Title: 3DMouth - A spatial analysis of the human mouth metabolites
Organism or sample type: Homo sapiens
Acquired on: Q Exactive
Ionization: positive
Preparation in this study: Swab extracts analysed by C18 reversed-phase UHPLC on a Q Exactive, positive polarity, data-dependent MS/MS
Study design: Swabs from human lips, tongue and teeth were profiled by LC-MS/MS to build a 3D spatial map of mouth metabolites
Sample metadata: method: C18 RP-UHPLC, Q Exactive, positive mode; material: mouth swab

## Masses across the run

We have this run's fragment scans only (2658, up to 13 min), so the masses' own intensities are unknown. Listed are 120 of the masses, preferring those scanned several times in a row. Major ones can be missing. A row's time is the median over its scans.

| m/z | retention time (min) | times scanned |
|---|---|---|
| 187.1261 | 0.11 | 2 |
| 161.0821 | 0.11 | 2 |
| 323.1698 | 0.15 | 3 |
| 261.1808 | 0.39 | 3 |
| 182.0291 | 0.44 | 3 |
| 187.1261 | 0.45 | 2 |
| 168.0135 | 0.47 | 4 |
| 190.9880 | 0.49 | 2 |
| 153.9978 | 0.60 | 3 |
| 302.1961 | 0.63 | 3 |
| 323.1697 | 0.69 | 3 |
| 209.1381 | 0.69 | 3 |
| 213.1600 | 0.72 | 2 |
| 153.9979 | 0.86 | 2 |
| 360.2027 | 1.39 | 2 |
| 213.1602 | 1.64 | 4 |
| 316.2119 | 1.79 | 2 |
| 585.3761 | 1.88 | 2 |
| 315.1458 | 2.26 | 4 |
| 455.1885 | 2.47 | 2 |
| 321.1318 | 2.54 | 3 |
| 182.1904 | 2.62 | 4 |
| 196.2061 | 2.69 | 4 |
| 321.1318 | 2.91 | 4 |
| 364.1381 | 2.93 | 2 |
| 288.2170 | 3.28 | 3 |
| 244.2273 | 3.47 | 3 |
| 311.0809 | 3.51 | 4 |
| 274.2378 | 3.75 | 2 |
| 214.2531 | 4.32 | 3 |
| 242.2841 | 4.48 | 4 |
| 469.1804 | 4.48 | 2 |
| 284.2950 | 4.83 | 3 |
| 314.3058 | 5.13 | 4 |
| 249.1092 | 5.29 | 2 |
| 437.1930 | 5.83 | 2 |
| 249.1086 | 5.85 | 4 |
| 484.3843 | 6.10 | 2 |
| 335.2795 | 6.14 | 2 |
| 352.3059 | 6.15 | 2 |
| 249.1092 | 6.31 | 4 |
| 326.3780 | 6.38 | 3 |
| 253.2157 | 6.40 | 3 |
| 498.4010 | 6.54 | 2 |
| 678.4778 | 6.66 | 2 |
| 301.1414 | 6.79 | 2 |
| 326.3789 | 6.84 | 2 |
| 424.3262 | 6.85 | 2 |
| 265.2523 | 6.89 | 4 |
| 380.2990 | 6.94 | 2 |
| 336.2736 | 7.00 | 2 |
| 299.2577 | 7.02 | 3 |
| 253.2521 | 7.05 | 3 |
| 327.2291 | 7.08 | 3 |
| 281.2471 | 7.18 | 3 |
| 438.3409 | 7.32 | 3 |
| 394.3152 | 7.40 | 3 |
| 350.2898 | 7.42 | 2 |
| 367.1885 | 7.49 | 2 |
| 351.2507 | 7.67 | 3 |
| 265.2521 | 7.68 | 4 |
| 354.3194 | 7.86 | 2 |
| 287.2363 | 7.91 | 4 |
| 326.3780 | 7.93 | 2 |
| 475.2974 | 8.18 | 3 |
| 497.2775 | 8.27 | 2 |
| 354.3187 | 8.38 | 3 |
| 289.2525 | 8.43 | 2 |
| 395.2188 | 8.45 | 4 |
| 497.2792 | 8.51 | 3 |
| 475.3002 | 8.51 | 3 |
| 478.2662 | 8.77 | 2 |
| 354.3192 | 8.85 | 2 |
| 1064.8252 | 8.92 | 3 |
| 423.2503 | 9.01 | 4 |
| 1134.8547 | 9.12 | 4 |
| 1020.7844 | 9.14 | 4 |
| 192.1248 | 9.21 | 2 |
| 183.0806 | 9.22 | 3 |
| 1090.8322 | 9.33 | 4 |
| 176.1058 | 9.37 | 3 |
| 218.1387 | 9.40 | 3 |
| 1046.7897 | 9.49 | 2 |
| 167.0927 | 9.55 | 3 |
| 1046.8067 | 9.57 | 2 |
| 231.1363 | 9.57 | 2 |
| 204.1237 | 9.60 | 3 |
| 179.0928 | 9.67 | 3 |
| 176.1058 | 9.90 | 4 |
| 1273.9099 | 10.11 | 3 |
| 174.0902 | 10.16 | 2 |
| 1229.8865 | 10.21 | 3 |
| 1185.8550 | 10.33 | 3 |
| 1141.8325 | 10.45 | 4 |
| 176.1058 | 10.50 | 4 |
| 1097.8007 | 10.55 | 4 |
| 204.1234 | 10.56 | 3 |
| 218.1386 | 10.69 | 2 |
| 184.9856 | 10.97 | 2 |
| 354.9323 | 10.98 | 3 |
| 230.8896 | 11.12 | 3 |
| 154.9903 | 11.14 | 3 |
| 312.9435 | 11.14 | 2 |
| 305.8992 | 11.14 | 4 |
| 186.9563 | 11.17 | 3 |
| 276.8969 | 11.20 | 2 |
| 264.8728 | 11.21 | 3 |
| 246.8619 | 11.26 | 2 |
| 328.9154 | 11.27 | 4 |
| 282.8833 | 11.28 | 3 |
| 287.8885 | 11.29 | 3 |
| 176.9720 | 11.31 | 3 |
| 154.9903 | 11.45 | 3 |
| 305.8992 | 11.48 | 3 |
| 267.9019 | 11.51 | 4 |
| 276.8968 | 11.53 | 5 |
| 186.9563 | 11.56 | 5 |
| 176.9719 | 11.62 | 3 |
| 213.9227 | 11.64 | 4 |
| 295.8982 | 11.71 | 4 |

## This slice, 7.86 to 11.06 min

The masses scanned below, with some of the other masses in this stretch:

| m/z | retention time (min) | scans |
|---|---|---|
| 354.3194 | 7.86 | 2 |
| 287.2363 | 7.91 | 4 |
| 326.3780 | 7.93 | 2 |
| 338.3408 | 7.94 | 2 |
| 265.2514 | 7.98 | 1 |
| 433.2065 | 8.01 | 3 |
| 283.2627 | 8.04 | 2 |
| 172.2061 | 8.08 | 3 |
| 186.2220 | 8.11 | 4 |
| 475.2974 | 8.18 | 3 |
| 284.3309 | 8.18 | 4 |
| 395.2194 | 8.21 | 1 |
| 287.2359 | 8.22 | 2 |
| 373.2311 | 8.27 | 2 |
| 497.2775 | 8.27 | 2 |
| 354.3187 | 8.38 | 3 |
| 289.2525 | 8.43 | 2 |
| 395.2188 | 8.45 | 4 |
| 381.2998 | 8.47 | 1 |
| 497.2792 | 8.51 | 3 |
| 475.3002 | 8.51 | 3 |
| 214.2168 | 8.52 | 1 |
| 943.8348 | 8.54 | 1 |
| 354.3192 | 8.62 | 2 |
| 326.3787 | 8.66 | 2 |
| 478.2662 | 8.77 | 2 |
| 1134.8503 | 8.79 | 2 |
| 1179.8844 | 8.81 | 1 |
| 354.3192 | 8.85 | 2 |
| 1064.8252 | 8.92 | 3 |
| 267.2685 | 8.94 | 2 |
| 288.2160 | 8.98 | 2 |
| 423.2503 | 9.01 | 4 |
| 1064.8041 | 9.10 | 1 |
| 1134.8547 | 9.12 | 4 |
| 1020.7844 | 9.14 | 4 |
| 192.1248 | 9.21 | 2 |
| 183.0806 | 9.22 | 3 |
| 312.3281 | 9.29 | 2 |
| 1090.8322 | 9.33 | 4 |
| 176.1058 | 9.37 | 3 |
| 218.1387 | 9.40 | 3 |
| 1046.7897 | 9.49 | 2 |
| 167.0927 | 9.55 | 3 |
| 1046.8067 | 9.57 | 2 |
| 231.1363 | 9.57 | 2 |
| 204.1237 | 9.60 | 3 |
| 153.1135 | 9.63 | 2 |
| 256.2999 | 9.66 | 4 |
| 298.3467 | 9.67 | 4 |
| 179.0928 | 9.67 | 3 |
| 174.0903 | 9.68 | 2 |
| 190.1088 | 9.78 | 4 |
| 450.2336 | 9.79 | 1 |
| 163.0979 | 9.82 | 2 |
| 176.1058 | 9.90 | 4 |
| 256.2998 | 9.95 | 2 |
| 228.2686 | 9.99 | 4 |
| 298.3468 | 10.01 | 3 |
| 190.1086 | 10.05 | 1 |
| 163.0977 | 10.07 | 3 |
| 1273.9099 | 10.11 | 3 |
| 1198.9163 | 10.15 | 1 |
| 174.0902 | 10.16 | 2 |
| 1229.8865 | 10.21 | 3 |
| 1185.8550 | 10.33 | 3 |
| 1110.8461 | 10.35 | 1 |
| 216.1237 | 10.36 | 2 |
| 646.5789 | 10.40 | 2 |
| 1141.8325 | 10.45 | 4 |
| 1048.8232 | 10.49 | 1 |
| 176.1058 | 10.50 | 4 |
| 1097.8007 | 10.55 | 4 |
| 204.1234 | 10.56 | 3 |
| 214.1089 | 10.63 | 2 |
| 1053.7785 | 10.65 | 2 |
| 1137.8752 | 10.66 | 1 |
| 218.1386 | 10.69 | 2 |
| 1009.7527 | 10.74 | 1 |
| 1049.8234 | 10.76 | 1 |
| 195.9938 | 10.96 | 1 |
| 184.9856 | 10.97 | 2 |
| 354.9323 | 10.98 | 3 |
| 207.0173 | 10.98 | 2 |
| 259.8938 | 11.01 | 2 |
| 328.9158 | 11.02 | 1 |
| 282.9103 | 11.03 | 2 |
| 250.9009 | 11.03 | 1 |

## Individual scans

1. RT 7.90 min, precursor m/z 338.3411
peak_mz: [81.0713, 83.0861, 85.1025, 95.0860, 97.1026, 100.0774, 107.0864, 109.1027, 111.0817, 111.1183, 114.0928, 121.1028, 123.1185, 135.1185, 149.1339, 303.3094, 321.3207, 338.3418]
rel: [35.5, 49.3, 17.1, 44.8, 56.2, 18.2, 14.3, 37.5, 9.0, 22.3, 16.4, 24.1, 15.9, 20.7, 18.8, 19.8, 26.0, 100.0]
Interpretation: Ion C22H44NO+, likely [M+H]+ of C22H43NO; structure open. Class: Fatty Acyls.
Peaks: 81.0713 = C6H9+; 83.0861 = C6H11+; 85.1025 = C6H13+; 95.0860 = C7H11+; 97.1026 = C7H13+; 100.0774 = C5H10NO+; 107.0864 = C8H11+; 109.1027 = C8H13+; 111.0817 = C7H11O+; 111.1183 = C8H15+; 114.0928 = C6H12NO+; 121.1028 = C9H13+; 123.1185 = C9H15+; 135.1185 = C10H15+; 149.1339 = C11H17+; 338.3418 = C22H44NO+ (precursor)

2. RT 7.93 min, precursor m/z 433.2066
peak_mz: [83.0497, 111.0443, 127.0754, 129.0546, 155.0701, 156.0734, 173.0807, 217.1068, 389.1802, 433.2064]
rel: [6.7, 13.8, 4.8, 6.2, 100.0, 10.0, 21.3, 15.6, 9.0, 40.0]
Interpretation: [M+H]+ of C20H32O10; best candidate, uncertain: 1,4,7,14,17,20-hexaoxacyclohexacosane-8,13,21,26-tetrone, O=C1CCCCC(=O)OCCOCCOC(=O)CCCCC(=O)OCCOCCO1. Class: Carboxylic acids and derivatives.
Ranked candidates for C20H32O10 [M+H]+: 1,4,7,14,17,20-hexaoxacyclohexacosane-8,13,21,26-tetrone, O=C1CCCCC(=O)OCCOCCOC(=O)CCCCC(=O)OCCOCCO1 (67%); other (33%)
Peaks: 83.0497 = C5H7O+; 111.0443 = C6H7O2+; 127.0754 = C7H11O2+; 129.0546 = C6H9O3+; 155.0701 = C8H11O3+; 173.0807 = C8H13O4+; 217.1068 = C10H17O5+; 389.1802 = C18H29O9+ (C2H4O lost); 433.2064 = C20H33O10+ (precursor)

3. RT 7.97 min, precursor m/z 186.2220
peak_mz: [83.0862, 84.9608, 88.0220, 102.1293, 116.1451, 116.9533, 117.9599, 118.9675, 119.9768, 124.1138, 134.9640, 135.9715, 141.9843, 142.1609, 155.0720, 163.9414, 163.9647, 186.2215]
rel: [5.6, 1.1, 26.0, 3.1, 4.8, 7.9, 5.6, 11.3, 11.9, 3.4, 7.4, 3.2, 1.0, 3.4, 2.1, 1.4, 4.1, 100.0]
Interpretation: Best ion formula, uncertain: C12H28N+. A better scan would help confirm this.

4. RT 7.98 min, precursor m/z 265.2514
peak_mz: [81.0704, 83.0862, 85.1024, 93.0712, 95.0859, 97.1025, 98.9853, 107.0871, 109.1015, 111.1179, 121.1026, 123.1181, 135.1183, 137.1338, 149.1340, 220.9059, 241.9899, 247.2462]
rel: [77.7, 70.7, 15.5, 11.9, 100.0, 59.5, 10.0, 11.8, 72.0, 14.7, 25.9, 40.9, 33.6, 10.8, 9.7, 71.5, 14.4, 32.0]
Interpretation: Best ion formula, uncertain: C18H33O+. A better scan would help confirm this.
Peaks: 81.0704 = C6H9+; 83.0862 = C6H11+; 85.1024 = C6H13+; 93.0712 = C7H9+; 95.0859 = C7H11+; 97.1025 = C7H13+; 107.0871 = C8H11+; 109.1015 = C8H13+; 111.1179 = C8H15+; 121.1026 = C9H13+; 123.1181 = C9H15+; 135.1183 = C10H15+; 137.1338 = C10H17+; 149.1340 = C11H17+

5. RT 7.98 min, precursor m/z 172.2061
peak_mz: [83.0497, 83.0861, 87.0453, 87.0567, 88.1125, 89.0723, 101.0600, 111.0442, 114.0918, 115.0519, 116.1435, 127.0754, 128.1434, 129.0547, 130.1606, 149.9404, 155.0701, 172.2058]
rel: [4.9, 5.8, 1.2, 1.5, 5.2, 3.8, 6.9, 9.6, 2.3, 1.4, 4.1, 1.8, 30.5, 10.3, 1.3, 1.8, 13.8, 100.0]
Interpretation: Best ion formula, uncertain: C11H26N+. This spectrum alone may not be enough to confirm it.

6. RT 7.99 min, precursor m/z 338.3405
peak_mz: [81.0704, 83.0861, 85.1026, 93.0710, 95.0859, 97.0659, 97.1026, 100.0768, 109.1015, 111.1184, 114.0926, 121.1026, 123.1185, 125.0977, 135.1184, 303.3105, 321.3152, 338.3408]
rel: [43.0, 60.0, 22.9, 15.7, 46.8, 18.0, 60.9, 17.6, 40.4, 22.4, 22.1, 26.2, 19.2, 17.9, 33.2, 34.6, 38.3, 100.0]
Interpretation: Ion C22H44NO+, likely [M+H]+ of C22H43NO; structure open. Class: Fatty Acyls.
Peaks: 81.0704 = C6H9+; 83.0861 = C6H11+; 85.1026 = C6H13+; 93.0710 = C7H9+; 95.0859 = C7H11+; 97.0659 = C6H9O+; 97.1026 = C7H13+; 100.0768 = C5H10NO+; 109.1015 = C8H13+; 111.1184 = C8H15+; 114.0926 = C6H12NO+; 121.1026 = C9H13+; 123.1185 = C9H15+; 125.0977 = C8H13O+; 135.1184 = C10H15+; 321.3152 = C22H41O+ (NH3 lost); 338.3408 = C22H44NO+ (precursor)

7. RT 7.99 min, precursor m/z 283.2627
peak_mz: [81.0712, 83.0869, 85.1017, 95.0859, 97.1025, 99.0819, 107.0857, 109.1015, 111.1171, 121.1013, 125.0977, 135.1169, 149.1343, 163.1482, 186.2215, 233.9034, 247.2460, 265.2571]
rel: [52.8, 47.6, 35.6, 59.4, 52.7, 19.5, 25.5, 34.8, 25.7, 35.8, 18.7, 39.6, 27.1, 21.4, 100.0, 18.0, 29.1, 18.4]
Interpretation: Ion formula C18H35O2+; adduct and structure open. A better scan would help confirm this.
Peaks: 81.0712 = C6H9+; 83.0869 = C6H11+; 85.1017 = C6H13+; 95.0859 = C7H11+; 97.1025 = C7H13+; 99.0819 = C6H11O+; 107.0857 = C8H11+; 109.1015 = C8H13+; 111.1171 = C8H15+; 121.1013 = C9H13+; 125.0977 = C8H13O+; 135.1169 = C10H15+; 149.1343 = C11H17+

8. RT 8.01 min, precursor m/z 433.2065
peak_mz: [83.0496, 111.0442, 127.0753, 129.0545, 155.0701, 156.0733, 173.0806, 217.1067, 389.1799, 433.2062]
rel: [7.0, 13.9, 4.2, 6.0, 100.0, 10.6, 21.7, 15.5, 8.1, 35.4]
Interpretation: [M+H]+ of C20H32O10; best candidate, uncertain: 1,4,7,14,17,20-hexaoxacyclohexacosane-8,13,21,26-tetrone, O=C1CCCCC(=O)OCCOCCOC(=O)CCCCC(=O)OCCOCCO1. Class: Carboxylic acids and derivatives.
Ranked candidates for C20H32O10 [M+H]+: 1,4,7,14,17,20-hexaoxacyclohexacosane-8,13,21,26-tetrone, O=C1CCCCC(=O)OCCOCCOC(=O)CCCCC(=O)OCCOCCO1 (67%); other (33%)
Peaks: 83.0496 = C5H7O+; 111.0442 = C6H7O2+; 127.0753 = C7H11O2+; 129.0545 = C6H9O3+; 155.0701 = C8H11O3+; 173.0806 = C8H13O4+; 217.1067 = C10H17O5+; 389.1799 = C18H29O9+ (C2H4O lost); 433.2062 = C20H33O10+ (precursor)

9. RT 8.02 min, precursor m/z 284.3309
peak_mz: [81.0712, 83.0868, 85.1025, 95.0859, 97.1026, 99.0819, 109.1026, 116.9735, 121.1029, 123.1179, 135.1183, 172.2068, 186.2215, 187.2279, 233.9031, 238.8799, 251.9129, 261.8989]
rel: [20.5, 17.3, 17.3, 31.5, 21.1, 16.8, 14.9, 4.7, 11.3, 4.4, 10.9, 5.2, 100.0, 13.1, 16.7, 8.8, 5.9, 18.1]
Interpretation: Formula candidates: C19H42N+, score 0.71. Assuming C19H42N+: assigned product ions: 186.2215 C12H28N+, 172.2068 C11H26N+, 97.1026 C7H13+, 85.1025 C6H13+, 83.0868 C6H11+. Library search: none.

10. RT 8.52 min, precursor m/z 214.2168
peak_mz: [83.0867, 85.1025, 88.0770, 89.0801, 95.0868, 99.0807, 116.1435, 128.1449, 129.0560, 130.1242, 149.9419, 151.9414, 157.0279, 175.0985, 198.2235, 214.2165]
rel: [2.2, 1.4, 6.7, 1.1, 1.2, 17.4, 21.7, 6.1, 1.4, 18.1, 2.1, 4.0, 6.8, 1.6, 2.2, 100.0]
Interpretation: Ion C13H28NO+, likely [M+H]+ of C13H27NO; structure open.
Peaks: 83.0867 = C6H11+; 85.1025 = C6H13+; 88.0770 = C4H10NO+; 95.0868 = C7H11+; 99.0807 = C6H11O+; 116.1435 = C7H18N+ (C6H10O lost); 128.1449 = C8H18N+ (C5H10O lost); 130.1242 = C7H16NO+ (C6H12 lost); 214.2165 = C13H28NO+ (precursor)

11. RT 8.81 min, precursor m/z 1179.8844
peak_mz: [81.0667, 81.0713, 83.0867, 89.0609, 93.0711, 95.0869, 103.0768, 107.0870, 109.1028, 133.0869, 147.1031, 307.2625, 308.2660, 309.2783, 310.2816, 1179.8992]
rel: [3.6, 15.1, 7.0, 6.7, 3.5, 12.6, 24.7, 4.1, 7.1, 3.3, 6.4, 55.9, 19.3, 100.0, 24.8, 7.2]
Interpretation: Low-mass fragments fit 109.1028 C8H13+, 103.0768 C5H11O2+, 95.0869 C7H11+, 89.0609 C4H9O2+, 83.0867 C6H11+, 81.0713 C6H9+. Formula: undetermined. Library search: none.

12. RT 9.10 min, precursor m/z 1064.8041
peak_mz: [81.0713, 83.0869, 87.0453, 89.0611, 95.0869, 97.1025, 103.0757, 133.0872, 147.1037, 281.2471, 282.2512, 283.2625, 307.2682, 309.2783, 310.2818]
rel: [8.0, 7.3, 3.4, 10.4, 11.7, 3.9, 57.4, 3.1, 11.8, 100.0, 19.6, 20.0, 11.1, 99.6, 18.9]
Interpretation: Low-mass fragments fit 95.0869 C7H11+, 89.0611 C4H9O2+, 83.0869 C6H11+, 81.0713 C6H9+. Formula: undetermined. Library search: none.

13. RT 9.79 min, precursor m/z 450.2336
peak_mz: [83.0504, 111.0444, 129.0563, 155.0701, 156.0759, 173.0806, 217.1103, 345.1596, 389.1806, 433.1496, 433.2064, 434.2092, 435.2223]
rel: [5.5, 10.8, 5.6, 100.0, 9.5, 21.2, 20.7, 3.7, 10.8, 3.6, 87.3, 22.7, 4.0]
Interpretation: Ion formula C20H36NO10+; adduct and structure open. Class: Carboxylic acids and derivatives.
Peaks: 83.0504 = C5H7O+; 111.0444 = C6H7O2+; 129.0563 = C6H9O3+; 155.0701 = C8H11O3+; 173.0806 = C8H13O4+; 389.1806 = C18H29O9+ (C2H7NO lost); 433.2064 = C20H33O10+ (NH3 lost)

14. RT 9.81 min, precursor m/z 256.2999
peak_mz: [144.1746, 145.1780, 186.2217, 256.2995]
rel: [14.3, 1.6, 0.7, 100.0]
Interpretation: Ion formula C17H38N+; adduct and structure open. Class: Organonitrogen compounds.
Peaks: 144.1746 = C9H22N+; 186.2217 = C12H28N+ (C5H10 lost); 256.2995 = C17H38N+ (precursor)

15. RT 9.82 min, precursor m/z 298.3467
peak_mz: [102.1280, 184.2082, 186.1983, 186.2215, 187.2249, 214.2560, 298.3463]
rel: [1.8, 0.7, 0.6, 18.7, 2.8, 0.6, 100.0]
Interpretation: Ion formula C20H44N+; adduct and structure open. Class: Organonitrogen compounds.
Peaks: 102.1280 = C6H16N+; 186.2215 = C12H28N+; 298.3463 = C20H44N+ (precursor)

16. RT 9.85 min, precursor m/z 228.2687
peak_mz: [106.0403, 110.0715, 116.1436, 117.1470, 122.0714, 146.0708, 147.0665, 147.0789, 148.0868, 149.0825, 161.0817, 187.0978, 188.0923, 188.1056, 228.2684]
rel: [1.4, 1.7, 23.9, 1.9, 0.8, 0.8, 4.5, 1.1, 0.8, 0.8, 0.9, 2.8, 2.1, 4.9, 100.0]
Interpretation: Ion formula C15H34N+; adduct and structure open. Class: Organonitrogen compounds.
Peaks: 116.1436 = C7H18N+; 228.2684 = C15H34N+ (precursor)

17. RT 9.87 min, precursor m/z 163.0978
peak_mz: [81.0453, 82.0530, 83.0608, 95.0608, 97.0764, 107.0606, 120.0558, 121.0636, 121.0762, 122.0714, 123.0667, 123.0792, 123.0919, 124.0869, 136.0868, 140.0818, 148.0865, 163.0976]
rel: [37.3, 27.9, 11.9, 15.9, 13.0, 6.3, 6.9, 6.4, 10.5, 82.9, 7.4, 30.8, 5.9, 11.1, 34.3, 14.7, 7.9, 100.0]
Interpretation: Ion formula C8H11N4+; adduct and structure open.
Peaks: 81.0453 = C4H5N2+ (C4H6N2 lost); 83.0608 = C4H7N2+ (C4H4N2 lost); 95.0608 = C5H7N2+ (C3H4N2 lost); 97.0764 = C5H9N2+ (C3H2N2 lost); 107.0606 = C6H7N2+ (C2H4N2 lost); 120.0558 = C6H6N3+ (C2H5N lost); 121.0762 = C7H9N2+ (CH2N2 lost); 122.0714 = C6H8N3+ (C2H3N lost); 123.0667 = C5H7N4+ (C3H4 lost); 123.0919 = C7H11N2+ (CN2 lost); 124.0869 = C6H10N3+ (C2HN lost); 136.0868 = C7H10N3+ (HCN lost); 163.0976 = C8H11N4+ (precursor)

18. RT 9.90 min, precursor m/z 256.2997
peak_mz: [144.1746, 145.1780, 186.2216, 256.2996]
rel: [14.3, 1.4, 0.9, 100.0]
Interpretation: Ion formula C17H38N+; adduct and structure open. Class: Organonitrogen compounds.
Peaks: 144.1746 = C9H22N+; 186.2216 = C12H28N+ (C5H10 lost); 256.2996 = C17H38N+ (precursor)

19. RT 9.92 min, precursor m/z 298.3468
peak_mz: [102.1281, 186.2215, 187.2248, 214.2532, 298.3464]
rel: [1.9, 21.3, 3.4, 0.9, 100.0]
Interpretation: Ion formula C20H44N+; adduct and structure open. Class: Organonitrogen compounds.
Peaks: 102.1281 = C6H16N+; 186.2215 = C12H28N+; 214.2532 = C14H32N+ (C6H12 lost); 298.3464 = C20H44N+ (precursor)

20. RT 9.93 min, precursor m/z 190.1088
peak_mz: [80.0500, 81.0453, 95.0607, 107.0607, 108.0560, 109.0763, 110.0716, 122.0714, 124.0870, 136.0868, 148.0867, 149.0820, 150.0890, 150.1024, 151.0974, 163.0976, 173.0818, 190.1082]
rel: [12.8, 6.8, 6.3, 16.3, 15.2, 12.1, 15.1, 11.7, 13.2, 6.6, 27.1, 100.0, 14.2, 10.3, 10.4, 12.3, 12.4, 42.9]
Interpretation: Ion formula C9H12N5+; adduct and structure open.
Peaks: 80.0500 = C5H6N+; 81.0453 = C4H5N2+; 95.0607 = C5H7N2+ (C4H5N3 lost); 107.0607 = C6H7N2+ (C3H5N3 lost); 108.0560 = C5H6N3+ (C4H6N2 lost); 109.0763 = C6H9N2+ (C3H3N3 lost); 110.0716 = C5H8N3+ (C4H4N2 lost); 122.0714 = C6H8N3+ (C3H4N2 lost); 124.0870 = C6H10N3+ (C3H2N2 lost); 136.0868 = C7H10N3+ (C2H2N2 lost); 148.0867 = C8H10N3+ (CH2N2 lost); 149.0820 = C7H9N4+ (C2H3N lost); 150.1024 = C8H12N3+ (CN2 lost); 151.0974 = C7H11N4+ (C2HN lost); 163.0976 = C8H11N4+ (HCN lost); 173.0818 = C9H9N4+ (NH3 lost); 190.1082 = C9H12N5+ (precursor)

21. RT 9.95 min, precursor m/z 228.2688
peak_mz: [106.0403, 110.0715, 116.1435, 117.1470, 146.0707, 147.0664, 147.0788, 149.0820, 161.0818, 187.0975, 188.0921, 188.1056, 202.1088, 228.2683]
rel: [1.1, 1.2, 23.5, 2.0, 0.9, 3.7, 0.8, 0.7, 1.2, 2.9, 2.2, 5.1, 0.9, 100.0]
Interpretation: Ion formula C15H34N+; adduct and structure open. Class: Organonitrogen compounds.
Peaks: 116.1435 = C7H18N+; 228.2683 = C15H34N+ (precursor)

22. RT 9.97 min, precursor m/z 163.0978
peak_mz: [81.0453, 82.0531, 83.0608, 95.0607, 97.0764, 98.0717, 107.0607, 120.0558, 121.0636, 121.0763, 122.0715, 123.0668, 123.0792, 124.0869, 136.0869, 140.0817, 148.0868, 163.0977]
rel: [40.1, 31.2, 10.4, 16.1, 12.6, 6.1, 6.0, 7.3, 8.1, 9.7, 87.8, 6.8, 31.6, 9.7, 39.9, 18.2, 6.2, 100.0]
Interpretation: Ion formula C8H11N4+; adduct and structure open.
Peaks: 81.0453 = C4H5N2+ (C4H6N2 lost); 83.0608 = C4H7N2+ (C4H4N2 lost); 95.0607 = C5H7N2+ (C3H4N2 lost); 97.0764 = C5H9N2+ (C3H2N2 lost); 98.0717 = C4H8N3+ (C4H3N lost); 107.0607 = C6H7N2+ (C2H4N2 lost); 120.0558 = C6H6N3+ (C2H5N lost); 121.0763 = C7H9N2+ (CH2N2 lost); 122.0715 = C6H8N3+ (C2H3N lost); 123.0668 = C5H7N4+ (C3H4 lost); 124.0869 = C6H10N3+ (C2HN lost); 136.0869 = C7H10N3+ (HCN lost); 163.0977 = C8H11N4+ (precursor)

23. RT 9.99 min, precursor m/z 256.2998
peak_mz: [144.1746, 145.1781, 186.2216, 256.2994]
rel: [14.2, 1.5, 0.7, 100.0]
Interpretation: Ion formula C17H38N+; adduct and structure open. Class: Organonitrogen compounds.
Peaks: 144.1746 = C9H22N+; 186.2216 = C12H28N+ (C5H10 lost); 256.2994 = C17H38N+ (precursor)

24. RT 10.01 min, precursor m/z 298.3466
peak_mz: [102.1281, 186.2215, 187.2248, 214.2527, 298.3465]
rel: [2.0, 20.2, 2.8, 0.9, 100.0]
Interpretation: Ion formula C20H44N+; adduct and structure open. Class: Organonitrogen compounds.
Peaks: 102.1281 = C6H16N+; 186.2215 = C12H28N+; 214.2527 = C14H32N+ (C6H12 lost); 298.3465 = C20H44N+ (precursor)

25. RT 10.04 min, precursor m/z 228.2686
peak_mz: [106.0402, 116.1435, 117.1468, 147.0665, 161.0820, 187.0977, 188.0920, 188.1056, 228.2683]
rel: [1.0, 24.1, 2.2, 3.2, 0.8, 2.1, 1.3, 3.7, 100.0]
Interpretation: Ion formula C15H34N+; adduct and structure open. Class: Organonitrogen compounds.
Peaks: 116.1435 = C7H18N+; 228.2683 = C15H34N+ (precursor)

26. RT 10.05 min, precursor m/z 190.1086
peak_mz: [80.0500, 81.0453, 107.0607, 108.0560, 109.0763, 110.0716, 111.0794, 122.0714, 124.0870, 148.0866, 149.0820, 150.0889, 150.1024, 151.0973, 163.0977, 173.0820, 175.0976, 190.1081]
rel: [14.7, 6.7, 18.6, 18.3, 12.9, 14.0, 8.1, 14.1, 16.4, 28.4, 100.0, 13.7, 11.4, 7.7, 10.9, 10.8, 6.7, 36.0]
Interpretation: Ion formula C9H12N5+; adduct and structure open.
Peaks: 80.0500 = C5H6N+; 81.0453 = C4H5N2+; 107.0607 = C6H7N2+ (C3H5N3 lost); 108.0560 = C5H6N3+ (C4H6N2 lost); 109.0763 = C6H9N2+ (C3H3N3 lost); 110.0716 = C5H8N3+ (C4H4N2 lost); 122.0714 = C6H8N3+ (C3H4N2 lost); 124.0870 = C6H10N3+ (C3H2N2 lost); 148.0866 = C8H10N3+ (CH2N2 lost); 149.0820 = C7H9N4+ (C2H3N lost); 150.1024 = C8H12N3+ (CN2 lost); 151.0973 = C7H11N4+ (C2HN lost); 163.0977 = C8H11N4+ (HCN lost); 173.0820 = C9H9N4+ (NH3 lost); 190.1081 = C9H12N5+ (precursor)

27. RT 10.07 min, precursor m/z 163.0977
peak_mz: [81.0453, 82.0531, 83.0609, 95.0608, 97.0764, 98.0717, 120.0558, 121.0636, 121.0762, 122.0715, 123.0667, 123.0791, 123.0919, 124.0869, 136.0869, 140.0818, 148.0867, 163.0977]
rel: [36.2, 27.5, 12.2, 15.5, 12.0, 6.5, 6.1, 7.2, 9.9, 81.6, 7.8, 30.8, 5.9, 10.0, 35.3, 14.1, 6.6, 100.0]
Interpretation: Ion formula C8H11N4+; adduct and structure open.
Peaks: 81.0453 = C4H5N2+ (C4H6N2 lost); 83.0609 = C4H7N2+ (C4H4N2 lost); 95.0608 = C5H7N2+ (C3H4N2 lost); 97.0764 = C5H9N2+ (C3H2N2 lost); 98.0717 = C4H8N3+ (C4H3N lost); 120.0558 = C6H6N3+ (C2H5N lost); 121.0762 = C7H9N2+ (CH2N2 lost); 122.0715 = C6H8N3+ (C2H3N lost); 123.0667 = C5H7N4+ (C3H4 lost); 123.0919 = C7H11N2+ (CN2 lost); 124.0869 = C6H10N3+ (C2HN lost); 136.0869 = C7H10N3+ (HCN lost); 163.0977 = C8H11N4+ (precursor)

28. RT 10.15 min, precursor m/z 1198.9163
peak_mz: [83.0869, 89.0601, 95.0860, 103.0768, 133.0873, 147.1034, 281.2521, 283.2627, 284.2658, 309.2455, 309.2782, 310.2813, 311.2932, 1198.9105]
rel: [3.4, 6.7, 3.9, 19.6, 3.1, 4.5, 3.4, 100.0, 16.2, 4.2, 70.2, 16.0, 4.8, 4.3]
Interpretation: Low-mass fragments fit 103.0768 C5H11O2+, 89.0601 C4H9O2+. Formula: undetermined. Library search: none.

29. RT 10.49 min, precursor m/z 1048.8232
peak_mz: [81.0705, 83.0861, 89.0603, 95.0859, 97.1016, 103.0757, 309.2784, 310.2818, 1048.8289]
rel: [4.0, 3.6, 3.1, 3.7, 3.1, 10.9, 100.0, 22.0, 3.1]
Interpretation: Ion C58H114NO14+, likely [M+NH4]+ of C58H110O14; structure open.
Ranked candidates for C58H110O14 [M+NH4]+: CCCCCCCCC=CCCCCCCCC(=O)OCCOCCOCCOCCOCCOCCOCCOCCOCCOCCOCCOC(=O)CCCCCCCC=CCCCCCCCC (in silico) (20%); other (80%)
Peaks: 81.0705 = C6H9+; 103.0757 = C5H11O2+; 309.2784 = C20H37O2+; 1048.8289 = C58H114NO14+ (precursor)

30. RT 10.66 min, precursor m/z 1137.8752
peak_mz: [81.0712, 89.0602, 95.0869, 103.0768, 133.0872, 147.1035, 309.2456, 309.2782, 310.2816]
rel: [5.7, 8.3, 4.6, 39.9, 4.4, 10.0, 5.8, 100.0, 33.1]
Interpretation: Low-mass fragments fit 103.0768 C5H11O2+, 89.0602 C4H9O2+, 81.0712 C6H9+. Formula: undetermined. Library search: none.

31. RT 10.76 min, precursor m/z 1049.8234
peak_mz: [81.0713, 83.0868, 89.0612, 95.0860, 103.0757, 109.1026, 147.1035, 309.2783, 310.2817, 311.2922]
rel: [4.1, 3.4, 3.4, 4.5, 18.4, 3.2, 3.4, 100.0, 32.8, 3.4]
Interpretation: Ion C58H114NO14+, likely [M+NH4]+ of C58H110O14; structure open. The selected precursor is its M+1 isotope peak.

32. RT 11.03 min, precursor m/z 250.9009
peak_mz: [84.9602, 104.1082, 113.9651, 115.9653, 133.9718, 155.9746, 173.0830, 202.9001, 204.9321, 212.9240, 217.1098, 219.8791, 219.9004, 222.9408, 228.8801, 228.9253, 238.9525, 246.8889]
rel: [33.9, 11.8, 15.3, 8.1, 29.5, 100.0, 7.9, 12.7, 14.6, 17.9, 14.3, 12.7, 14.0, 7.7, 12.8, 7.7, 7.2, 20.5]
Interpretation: Likely inorganic or metal-containing ion.

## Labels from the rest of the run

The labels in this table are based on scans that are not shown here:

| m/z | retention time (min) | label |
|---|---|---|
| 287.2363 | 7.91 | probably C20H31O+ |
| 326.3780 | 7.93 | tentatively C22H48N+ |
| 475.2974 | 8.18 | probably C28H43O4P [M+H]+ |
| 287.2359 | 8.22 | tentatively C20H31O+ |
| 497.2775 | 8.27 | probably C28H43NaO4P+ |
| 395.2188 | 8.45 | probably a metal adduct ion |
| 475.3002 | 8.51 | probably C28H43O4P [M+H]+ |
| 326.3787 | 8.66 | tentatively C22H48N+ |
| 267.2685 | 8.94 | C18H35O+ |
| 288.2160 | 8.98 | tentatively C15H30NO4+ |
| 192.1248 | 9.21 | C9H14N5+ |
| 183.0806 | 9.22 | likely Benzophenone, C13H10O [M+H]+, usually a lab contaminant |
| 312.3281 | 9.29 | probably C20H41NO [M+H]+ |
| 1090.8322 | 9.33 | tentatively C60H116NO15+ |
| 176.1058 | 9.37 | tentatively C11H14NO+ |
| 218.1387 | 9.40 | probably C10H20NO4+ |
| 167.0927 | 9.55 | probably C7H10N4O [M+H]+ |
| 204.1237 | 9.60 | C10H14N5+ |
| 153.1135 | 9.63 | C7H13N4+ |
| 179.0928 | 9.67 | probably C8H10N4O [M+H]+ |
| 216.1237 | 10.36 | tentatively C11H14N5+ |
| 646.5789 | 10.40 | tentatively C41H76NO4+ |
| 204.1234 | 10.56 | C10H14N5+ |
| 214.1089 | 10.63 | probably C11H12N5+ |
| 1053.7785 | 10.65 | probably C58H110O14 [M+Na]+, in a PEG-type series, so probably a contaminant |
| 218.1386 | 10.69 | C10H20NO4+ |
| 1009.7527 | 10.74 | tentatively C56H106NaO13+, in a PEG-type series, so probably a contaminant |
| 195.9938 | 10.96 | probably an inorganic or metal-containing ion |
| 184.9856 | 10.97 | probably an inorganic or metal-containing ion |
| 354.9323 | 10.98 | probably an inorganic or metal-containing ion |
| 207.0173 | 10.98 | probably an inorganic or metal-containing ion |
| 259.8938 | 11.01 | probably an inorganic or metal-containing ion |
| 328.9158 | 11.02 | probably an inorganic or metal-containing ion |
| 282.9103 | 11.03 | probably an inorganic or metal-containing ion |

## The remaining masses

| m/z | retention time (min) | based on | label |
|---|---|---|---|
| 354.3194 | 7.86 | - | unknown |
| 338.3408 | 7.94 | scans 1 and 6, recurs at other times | probably C22H43NO [M+H]+ (perhaps background, or a peak's tail) |
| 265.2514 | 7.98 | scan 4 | tentatively C18H33O+ |
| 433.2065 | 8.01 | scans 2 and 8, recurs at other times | tentatively 1,4,7,14,17,20-hexaoxacyclohexacosane-8,13,21,26-tetrone, C20H32O10 [M+H]+, usually a lab contaminant (perhaps background, or a peak's tail) |
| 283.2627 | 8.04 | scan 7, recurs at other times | probably C18H35O2+ (perhaps background, or a peak's tail) |
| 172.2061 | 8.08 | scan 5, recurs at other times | tentatively C11H26N+ (perhaps background, or a peak's tail) |
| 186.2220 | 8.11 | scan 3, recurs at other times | tentatively C12H28N+ (perhaps background, or a peak's tail) |
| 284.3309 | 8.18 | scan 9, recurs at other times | unknown (perhaps background, or a peak's tail) |
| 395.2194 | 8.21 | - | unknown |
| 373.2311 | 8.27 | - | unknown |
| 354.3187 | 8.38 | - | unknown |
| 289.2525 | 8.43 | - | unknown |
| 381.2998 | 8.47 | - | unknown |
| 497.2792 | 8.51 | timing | probably [M+Na]+ of the molecule that gives 475.3002 (C28H43O4P) |
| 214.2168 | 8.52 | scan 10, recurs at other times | probably C13H27NO [M+H]+ (perhaps background, or a peak's tail) |
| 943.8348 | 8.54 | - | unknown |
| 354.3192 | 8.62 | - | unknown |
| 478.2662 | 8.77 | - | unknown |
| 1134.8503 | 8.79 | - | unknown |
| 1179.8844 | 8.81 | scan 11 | unknown |
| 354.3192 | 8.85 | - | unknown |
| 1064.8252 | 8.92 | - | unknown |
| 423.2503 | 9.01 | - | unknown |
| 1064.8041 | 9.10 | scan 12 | unknown |
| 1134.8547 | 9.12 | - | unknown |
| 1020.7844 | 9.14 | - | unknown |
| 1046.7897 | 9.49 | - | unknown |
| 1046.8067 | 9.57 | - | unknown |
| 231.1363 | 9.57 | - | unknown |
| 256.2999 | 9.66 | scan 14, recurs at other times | C17H38N+ (perhaps background, or a peak's tail) |
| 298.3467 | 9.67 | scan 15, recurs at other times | C20H44N+ (perhaps background, or a peak's tail) |
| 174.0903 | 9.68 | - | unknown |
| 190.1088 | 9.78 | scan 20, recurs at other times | C9H12N5+ (perhaps background, or a peak's tail) |
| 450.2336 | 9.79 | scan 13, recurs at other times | C20H36NO10+ (perhaps background, or a peak's tail) |
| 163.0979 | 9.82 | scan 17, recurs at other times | C8H11N4+ (perhaps background, or a peak's tail) |
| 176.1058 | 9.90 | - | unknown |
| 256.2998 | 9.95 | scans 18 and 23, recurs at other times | C17H38N+ (perhaps background, or a peak's tail) |
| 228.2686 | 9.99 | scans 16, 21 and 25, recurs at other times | C15H34N+ (perhaps background, or a peak's tail) |
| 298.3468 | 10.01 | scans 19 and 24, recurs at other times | C20H44N+ (perhaps background, or a peak's tail) |
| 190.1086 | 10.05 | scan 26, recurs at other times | C9H12N5+ (perhaps background, or a peak's tail) |
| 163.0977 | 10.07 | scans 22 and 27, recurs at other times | C8H11N4+ (perhaps background, or a peak's tail) |
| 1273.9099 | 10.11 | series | probably a PEG-type polymer or detergent, in a series with steps of C2H4O |
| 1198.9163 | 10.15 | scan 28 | unknown |
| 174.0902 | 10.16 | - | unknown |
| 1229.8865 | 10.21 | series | probably a PEG-type polymer or detergent, in a series with steps of C2H4O |
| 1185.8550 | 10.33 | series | probably a PEG-type polymer or detergent, in a series with steps of C2H4O |
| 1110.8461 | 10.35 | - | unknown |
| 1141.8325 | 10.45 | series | probably a PEG-type polymer or detergent, in a series with steps of C2H4O |
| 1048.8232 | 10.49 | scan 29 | probably C58H110O14 [M+NH4]+ |
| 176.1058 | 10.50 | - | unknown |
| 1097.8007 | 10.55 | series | probably a PEG-type polymer or detergent, in a series with steps of C2H4O |
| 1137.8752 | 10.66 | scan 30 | unknown |
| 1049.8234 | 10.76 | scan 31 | perhaps an isotope peak of C58H114NO14+ |
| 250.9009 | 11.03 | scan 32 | probably an inorganic or metal-containing ion |

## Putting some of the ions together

- At 8.51 min, 2 masses probably come from one molecule, C28H43O4P: 475.3002 [M+H]+ and 497.2792 [M+Na]+.